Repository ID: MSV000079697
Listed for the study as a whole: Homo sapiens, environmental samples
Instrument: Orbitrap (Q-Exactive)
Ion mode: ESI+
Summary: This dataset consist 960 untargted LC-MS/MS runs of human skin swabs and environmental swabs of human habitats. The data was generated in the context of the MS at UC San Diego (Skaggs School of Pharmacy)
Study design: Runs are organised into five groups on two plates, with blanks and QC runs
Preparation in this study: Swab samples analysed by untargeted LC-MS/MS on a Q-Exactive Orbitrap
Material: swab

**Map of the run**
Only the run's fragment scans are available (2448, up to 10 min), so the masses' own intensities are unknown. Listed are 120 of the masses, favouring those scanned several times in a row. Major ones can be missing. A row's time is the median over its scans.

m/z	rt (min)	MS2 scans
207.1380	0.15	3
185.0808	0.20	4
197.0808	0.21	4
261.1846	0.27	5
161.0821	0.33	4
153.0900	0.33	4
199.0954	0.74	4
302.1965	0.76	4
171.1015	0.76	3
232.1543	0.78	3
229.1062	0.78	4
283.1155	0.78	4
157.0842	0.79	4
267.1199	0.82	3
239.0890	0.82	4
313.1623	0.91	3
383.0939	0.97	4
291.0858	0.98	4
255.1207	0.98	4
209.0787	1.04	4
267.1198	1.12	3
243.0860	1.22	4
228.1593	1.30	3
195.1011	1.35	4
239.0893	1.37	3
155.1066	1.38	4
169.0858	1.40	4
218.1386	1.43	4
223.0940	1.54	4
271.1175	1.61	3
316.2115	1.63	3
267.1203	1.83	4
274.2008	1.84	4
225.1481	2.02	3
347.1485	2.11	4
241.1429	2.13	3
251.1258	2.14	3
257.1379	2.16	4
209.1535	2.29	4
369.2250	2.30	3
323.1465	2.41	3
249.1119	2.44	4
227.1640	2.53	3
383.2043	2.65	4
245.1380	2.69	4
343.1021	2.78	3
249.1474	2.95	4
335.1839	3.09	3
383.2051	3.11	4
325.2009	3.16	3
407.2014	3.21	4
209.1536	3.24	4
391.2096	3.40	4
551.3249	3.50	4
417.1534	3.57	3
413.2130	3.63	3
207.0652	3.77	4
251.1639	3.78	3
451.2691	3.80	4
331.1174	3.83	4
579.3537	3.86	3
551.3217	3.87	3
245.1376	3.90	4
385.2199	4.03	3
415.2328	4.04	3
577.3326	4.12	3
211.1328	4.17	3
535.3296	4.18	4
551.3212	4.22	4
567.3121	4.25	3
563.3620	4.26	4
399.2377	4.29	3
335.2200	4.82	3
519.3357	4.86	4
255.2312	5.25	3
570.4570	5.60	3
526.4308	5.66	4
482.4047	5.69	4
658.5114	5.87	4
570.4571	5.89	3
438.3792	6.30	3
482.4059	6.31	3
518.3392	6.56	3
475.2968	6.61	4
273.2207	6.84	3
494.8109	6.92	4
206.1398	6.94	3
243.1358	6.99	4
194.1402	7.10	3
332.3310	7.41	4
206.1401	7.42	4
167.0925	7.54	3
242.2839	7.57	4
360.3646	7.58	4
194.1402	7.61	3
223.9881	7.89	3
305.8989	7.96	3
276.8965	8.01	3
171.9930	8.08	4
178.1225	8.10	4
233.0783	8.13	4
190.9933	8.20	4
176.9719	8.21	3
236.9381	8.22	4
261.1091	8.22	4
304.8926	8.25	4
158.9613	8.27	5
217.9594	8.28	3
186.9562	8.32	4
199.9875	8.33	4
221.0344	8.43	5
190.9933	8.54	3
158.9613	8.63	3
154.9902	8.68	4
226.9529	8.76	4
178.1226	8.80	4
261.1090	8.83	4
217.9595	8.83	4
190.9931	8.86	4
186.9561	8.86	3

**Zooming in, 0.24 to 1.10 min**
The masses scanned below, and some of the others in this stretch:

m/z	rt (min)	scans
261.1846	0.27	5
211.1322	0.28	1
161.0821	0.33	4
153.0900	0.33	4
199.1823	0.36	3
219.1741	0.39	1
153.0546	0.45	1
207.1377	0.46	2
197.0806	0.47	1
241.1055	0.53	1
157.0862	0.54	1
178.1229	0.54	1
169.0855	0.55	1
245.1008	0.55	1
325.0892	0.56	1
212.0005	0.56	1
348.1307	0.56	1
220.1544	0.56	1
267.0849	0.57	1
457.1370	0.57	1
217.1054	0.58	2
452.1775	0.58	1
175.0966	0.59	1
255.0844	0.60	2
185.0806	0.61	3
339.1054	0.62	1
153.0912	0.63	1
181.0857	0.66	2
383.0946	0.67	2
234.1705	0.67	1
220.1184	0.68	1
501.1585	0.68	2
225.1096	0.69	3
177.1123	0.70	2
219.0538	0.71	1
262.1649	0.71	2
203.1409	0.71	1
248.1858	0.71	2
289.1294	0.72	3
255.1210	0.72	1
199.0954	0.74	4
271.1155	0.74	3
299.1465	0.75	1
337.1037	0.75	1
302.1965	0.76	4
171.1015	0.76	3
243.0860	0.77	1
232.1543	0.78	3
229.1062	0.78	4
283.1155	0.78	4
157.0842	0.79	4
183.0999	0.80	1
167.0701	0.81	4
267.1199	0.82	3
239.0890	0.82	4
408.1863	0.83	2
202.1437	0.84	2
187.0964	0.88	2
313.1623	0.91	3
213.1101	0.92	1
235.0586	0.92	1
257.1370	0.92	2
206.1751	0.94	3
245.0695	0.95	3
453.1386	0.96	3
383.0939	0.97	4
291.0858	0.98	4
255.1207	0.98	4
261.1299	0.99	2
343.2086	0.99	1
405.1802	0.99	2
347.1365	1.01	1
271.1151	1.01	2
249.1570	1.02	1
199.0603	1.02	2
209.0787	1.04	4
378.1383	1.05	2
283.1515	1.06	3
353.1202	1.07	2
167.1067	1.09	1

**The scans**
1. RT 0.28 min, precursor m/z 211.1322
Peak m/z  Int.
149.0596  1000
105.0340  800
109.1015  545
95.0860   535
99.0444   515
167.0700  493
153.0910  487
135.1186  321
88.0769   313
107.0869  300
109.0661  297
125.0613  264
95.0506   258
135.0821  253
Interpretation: Ion formula C12H19O3+; adduct and structure open.

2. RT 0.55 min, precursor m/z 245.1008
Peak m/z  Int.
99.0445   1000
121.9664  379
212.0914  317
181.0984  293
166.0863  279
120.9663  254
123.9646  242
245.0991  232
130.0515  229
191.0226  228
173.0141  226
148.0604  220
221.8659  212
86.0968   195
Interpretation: Low-mass fragments fit 99.0445 C5H7O2+, 86.0968 C5H12N+.

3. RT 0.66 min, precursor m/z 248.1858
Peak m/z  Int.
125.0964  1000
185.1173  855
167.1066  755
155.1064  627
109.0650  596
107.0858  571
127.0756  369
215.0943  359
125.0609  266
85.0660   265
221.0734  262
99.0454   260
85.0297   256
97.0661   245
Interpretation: C12H26NO4+; most likely C12H22O4 as [M+NH4]+. No structure assigned. Estimated probability 0.78.

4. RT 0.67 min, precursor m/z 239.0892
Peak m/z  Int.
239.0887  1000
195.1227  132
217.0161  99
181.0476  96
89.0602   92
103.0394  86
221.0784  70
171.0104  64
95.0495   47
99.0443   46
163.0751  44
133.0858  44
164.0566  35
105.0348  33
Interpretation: Ion formula C10H16NaO5+; adduct and structure open. This scan alone may not settle the call.

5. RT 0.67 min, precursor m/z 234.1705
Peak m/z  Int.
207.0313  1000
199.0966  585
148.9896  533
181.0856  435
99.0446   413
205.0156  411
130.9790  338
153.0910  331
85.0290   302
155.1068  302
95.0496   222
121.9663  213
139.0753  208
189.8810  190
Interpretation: Fragment formulas: 155.1068 C9H15O2+, 153.0910 C9H13O2+, 139.0753 C8H11O2+, 99.0446 C5H7O2+, 95.0496 C6H7O+, 85.0290 C4H5O2+. C11H24NO4+; most likely C11H20O4 as [M+NH4]+. No structure assigned. Much of the strong signal is not assigned to this ion.

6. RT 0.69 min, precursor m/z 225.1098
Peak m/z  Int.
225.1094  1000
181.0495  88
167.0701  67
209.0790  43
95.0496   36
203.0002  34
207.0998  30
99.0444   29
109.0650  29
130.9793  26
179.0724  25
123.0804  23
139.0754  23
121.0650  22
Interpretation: C10H18NaO4+; most likely C10H18O4 as [M+Na]+. No structure assigned.

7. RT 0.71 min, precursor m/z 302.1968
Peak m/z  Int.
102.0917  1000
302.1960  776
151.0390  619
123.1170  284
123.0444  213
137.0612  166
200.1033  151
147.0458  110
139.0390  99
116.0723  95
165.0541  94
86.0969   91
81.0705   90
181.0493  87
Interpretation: Assigned product ions: 151.0390 C8H7O3+, 102.0917 C5H12NO+. [M+H]+ of C15H27NO5; best candidate, uncertain: CC1(C)CC(OC(=O)CCC(=O)O)CC(C)(C)N1CCO. Estimated probability 0.68.
Ranked candidates for C15H27NO5 [M+H]+: CC1(C)CC(OC(=O)CCC(=O)O)CC(C)(C)N1CCO: 0.68 | something else: 0.32

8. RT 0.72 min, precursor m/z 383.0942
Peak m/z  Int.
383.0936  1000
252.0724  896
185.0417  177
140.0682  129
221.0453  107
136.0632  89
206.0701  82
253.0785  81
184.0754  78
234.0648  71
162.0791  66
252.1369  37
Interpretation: Ion formula probably C15H20NaO10+.

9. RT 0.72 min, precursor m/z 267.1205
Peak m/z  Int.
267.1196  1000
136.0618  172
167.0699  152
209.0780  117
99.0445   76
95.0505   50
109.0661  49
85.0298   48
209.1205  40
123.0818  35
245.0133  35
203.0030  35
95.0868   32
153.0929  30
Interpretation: Ion formula probably C12H20NaO5+. This scan alone may not settle the call.

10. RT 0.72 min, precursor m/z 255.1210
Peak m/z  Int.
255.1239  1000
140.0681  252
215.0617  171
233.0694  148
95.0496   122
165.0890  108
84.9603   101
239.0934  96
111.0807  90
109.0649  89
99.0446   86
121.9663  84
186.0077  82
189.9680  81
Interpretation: Low-mass fragments fit 111.0807 C7H11O+, 109.0649 C7H9O+, 99.0446 C5H7O2+.

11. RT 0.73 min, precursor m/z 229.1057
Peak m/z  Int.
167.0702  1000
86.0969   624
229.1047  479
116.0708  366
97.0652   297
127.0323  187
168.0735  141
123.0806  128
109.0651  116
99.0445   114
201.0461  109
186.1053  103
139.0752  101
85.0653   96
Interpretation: Low-mass fragments fit 109.0651 C7H9O+, 99.0445 C5H7O2+, 97.0652 C6H9O+, 86.0969 C5H12N+, 85.0653 C5H9O+.

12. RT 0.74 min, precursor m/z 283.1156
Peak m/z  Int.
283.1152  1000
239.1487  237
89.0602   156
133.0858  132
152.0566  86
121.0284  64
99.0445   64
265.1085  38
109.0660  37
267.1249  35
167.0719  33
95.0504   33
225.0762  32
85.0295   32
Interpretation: Low-mass fragments fit 99.0445 C5H7O2+, 89.0602 C4H9O2+.

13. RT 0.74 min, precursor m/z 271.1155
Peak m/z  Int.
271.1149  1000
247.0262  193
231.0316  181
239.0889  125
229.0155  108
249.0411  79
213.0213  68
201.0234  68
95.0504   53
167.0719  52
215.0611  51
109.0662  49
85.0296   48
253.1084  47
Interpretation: Precursor loses CH4O to 239.0889.

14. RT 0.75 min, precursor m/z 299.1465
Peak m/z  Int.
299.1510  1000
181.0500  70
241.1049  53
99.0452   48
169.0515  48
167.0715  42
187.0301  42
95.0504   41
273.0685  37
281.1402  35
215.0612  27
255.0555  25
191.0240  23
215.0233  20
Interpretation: No annotation.

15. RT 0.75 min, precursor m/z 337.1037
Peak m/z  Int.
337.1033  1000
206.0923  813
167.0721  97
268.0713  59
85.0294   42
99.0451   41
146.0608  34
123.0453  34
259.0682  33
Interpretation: Ion formula C18H18NaO5+; adduct and structure open. This ion alone may not settle the call.

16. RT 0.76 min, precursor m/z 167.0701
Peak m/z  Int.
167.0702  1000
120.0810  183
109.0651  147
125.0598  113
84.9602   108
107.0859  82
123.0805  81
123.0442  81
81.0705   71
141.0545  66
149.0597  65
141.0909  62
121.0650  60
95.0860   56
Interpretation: Precursor loses H2O to 149.0597, C2H2O to 125.0598, CH2O2 to 121.0650, C3H2O3 to 81.0705. Low-mass fragments fit 125.0598 C7H9O2+, 123.0442 C7H7O2+, 109.0651 C7H9O+, 107.0859 C8H11+, 81.0705 C6H9+.

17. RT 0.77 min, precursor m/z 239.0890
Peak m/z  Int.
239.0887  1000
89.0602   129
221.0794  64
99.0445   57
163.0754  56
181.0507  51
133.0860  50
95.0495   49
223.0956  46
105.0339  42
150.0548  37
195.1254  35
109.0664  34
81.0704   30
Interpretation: Fragment formulas: 221.0794 C10H14NaO4+, 89.0602 C4H9O2+. C10H16NaO5+; most likely C10H16O5 as [M+Na]+. No structure assigned.

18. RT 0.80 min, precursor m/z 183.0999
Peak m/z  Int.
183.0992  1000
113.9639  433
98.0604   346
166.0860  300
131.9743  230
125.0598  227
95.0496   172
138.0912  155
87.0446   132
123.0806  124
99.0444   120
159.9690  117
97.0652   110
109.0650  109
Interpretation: Low-mass fragments fit 125.0598 C7H9O2+, 109.0650 C7H9O+, 99.0444 C5H7O2+, 87.0446 C4H7O2+.

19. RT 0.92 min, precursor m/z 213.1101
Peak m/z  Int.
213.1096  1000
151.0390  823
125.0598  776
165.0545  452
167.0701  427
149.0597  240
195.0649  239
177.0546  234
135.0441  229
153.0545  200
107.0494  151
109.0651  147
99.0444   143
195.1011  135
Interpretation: Ion formula probably C9H18NaO4+. This spectrum alone may not be enough to confirm it.

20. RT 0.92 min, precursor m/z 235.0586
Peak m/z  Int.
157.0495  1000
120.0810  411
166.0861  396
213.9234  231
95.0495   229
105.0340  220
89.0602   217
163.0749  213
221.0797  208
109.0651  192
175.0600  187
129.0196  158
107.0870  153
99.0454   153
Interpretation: Low-mass fragments fit 109.0651 C7H9O+, 95.0495 C6H7O+, 89.0602 C4H9O2+.

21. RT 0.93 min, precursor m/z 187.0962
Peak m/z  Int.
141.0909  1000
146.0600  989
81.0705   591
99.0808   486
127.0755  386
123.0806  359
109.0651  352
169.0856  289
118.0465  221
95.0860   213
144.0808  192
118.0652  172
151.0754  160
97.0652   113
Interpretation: Fragment formulas: 141.0909 C8H13O2+, 99.0808 C6H11O+, 81.0705 C6H9+. C9H15O4+; most likely C9H14O4 as [M+H]+. No structure assigned. Estimated probability 0.82.

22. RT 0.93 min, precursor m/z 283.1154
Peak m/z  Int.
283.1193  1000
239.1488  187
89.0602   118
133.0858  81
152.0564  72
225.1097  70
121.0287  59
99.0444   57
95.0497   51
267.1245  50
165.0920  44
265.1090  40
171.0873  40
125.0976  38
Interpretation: Low-mass fragments fit 171.0873 C6H11N4O2+, 99.0444 C5H7O2+, 95.0497 C6H7O+, 89.0602 C4H9O2+.

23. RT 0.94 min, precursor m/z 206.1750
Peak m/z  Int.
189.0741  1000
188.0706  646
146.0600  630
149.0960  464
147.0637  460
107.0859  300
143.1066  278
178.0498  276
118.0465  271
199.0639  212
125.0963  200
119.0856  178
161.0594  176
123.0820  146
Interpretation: Ion formula probably C10H24NO3+. Much of the strong signal is not assigned to this ion.

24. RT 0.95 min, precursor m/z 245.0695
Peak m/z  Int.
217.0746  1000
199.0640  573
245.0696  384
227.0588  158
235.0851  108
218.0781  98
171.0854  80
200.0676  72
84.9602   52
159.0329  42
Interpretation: Reads as metal adduct ion. Estimated probability 0.85.

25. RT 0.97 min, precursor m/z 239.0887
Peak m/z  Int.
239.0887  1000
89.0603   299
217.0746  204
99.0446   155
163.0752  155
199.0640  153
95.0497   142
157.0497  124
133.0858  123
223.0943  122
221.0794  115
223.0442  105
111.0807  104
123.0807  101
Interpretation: Ion formula probably C10H16NaO5+. This scan alone may not settle the call.

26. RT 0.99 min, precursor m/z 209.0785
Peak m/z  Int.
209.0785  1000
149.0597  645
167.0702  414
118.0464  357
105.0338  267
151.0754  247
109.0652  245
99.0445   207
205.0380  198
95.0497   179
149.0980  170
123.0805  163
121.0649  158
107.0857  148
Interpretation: C9H14NaO4+; most likely C9H14O4 as [M+Na]+. No structure assigned. This scan alone may not settle the call. Estimated probability 0.81.

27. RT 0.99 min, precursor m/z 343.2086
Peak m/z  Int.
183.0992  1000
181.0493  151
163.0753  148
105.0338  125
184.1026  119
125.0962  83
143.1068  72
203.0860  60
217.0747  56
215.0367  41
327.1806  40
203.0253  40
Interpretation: Ion formula probably C16H32NaO6+. Estimated probability 0.85.

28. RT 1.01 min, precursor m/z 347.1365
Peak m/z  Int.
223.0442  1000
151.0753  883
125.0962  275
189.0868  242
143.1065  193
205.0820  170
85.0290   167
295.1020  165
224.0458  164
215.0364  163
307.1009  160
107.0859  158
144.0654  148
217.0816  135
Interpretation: Low-mass fragments fit 144.0654 C6H10NO3+, 107.0859 C8H11+, 85.0290 C4H5O2+.

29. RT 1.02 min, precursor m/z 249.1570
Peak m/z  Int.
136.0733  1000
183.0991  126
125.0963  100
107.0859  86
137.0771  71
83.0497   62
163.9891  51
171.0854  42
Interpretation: Ion formula probably C12H22N2NaO2+. This ion alone may not settle the call. Estimated probability 0.90.

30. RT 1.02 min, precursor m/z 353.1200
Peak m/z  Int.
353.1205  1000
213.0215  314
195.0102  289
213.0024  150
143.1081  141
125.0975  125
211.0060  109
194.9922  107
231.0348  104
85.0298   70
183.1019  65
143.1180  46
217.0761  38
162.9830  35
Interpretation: Ion formula probably C15H22NaO8+. This scan alone may not settle the call.

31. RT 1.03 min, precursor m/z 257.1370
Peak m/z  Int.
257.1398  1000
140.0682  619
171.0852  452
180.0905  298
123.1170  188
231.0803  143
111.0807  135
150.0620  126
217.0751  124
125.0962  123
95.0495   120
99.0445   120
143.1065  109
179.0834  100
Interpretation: Ion formula probably C13H21O5+. This spectrum alone may not be enough to confirm it.

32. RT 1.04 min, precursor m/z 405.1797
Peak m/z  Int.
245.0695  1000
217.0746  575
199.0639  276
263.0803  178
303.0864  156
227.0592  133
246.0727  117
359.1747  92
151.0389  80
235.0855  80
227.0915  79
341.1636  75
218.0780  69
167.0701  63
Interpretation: Ranked ion formulas (unconfirmed): C16H29N4O6S+ 0.17.

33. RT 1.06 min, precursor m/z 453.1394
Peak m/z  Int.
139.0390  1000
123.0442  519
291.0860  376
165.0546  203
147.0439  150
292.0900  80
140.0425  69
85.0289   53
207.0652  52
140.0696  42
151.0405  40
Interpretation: Assigned product ions: 139.0390 C7H7O3+, 123.0442 C7H7O2+. [M+H]+ of C21H24O11; a weak lead is Catechin 7-O-glucopyranoside, OCC1OC(Oc2cc(O)c3c(c2)OC(c2ccc(O)c(O)c2)C(O)C3)C(O)C(O)C1O or something close to it. Estimated probability 0.50. Class: Flavonoids.

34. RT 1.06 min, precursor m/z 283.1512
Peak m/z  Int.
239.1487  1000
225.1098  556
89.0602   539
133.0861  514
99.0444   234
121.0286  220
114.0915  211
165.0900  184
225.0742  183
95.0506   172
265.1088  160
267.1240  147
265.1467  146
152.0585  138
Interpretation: Low-mass fragments fit 114.0915 C6H12NO+, 99.0444 C5H7O2+, 89.0602 C4H9O2+.

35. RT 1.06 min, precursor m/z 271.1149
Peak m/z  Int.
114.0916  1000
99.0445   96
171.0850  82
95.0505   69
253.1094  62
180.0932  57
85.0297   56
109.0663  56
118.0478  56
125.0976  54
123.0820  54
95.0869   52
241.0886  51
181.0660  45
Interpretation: Low-mass fragments fit 114.0916 C6H12NO+, 99.0445 C5H7O2+.

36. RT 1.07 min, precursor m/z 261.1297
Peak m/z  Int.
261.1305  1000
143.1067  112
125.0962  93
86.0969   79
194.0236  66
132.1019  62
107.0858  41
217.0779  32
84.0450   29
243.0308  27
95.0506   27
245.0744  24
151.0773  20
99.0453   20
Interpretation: Low-mass fragments fit 107.0858 C8H11+.

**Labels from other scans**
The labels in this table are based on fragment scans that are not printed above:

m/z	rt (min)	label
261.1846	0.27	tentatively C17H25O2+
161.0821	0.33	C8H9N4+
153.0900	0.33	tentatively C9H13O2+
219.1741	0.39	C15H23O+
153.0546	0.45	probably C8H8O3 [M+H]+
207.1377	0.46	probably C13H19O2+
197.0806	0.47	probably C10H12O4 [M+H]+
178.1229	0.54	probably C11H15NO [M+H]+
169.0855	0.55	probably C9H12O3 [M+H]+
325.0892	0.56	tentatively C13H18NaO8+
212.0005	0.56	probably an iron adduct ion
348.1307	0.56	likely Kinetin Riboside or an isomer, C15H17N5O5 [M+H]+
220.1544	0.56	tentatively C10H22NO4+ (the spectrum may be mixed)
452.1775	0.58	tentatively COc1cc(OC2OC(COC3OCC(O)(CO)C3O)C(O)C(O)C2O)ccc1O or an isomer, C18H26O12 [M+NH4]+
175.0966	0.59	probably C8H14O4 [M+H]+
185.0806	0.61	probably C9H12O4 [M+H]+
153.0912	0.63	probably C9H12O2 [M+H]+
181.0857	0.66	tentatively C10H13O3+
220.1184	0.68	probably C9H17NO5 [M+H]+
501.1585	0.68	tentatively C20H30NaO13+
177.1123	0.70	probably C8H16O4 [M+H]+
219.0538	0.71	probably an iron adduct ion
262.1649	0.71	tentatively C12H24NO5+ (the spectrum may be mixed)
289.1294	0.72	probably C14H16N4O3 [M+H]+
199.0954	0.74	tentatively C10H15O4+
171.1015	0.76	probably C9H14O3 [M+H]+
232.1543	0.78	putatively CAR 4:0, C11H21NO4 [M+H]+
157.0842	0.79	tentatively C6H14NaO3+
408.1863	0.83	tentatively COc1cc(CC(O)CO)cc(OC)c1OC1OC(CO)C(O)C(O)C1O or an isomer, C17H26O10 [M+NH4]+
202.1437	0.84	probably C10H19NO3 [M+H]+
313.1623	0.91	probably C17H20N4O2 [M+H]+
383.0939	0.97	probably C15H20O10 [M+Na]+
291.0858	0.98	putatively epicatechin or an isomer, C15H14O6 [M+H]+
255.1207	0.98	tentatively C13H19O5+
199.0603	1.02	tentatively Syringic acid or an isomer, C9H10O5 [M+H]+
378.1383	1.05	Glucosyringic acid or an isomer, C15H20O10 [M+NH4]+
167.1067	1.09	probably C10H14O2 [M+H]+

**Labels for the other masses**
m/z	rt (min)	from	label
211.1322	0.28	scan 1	probably C12H19O3+
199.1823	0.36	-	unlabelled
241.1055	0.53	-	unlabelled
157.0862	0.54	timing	probably [M+H-H2O]+ of the molecule that gives 175.0966 (C8H14O4)
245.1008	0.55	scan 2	unlabelled
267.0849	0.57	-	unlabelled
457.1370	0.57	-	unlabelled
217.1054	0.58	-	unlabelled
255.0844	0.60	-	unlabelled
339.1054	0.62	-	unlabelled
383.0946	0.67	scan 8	tentatively C15H20NaO10+
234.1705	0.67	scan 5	probably C11H20O4 [M+NH4]+ (the spectrum may be mixed)
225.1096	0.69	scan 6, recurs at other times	probably C10H18O4 [M+Na]+ (perhaps background, or a peak's tail)
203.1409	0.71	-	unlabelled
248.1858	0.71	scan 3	probably C12H22O4 [M+NH4]+
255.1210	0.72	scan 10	unlabelled
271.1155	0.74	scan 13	unlabelled
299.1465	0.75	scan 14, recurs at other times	unlabelled (perhaps background, or a peak's tail)
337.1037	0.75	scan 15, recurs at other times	probably C18H18NaO5+ (perhaps background, or a peak's tail)
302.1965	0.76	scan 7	tentatively CC1(C)CC(OC(=O)CCC(=O)O)CC(C)(C)N1CCO, C15H27NO5 [M+H]+, usually a lab contaminant
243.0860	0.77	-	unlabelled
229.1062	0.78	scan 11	unlabelled
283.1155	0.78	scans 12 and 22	unlabelled
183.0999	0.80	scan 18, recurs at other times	unlabelled (perhaps background, or a peak's tail)
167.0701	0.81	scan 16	unlabelled
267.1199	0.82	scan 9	tentatively C12H20NaO5+
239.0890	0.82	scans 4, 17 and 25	probably C10H16O5 [M+Na]+
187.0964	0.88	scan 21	probably C9H14O4 [M+H]+
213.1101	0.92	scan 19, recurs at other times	tentatively C9H18NaO4+ (perhaps background, or a peak's tail)
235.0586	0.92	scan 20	unlabelled
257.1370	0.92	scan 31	tentatively C13H21O5+
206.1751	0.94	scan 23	tentatively C10H24NO3+ (the spectrum may be mixed)
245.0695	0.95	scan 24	probably a metal adduct ion
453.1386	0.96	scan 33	tentatively Catechin 7-O-glucopyranoside or an isomer, C21H24O11 [M+H]+
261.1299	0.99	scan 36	unlabelled
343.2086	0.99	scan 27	tentatively C16H32NaO6+
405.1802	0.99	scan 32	unlabelled
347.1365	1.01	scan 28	unlabelled
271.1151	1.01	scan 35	unlabelled
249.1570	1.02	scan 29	tentatively C12H22N2NaO2+
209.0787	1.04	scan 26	probably C9H14O4 [M+Na]+
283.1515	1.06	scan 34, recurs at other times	unlabelled (perhaps background, or a peak's tail)
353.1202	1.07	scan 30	tentatively C15H22NaO8+

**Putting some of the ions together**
- At 0.59 min, 2 masses probably come from one molecule, C8H14O4: 175.0966 [M+H]+ and 157.0862 [M+H-H2O]+.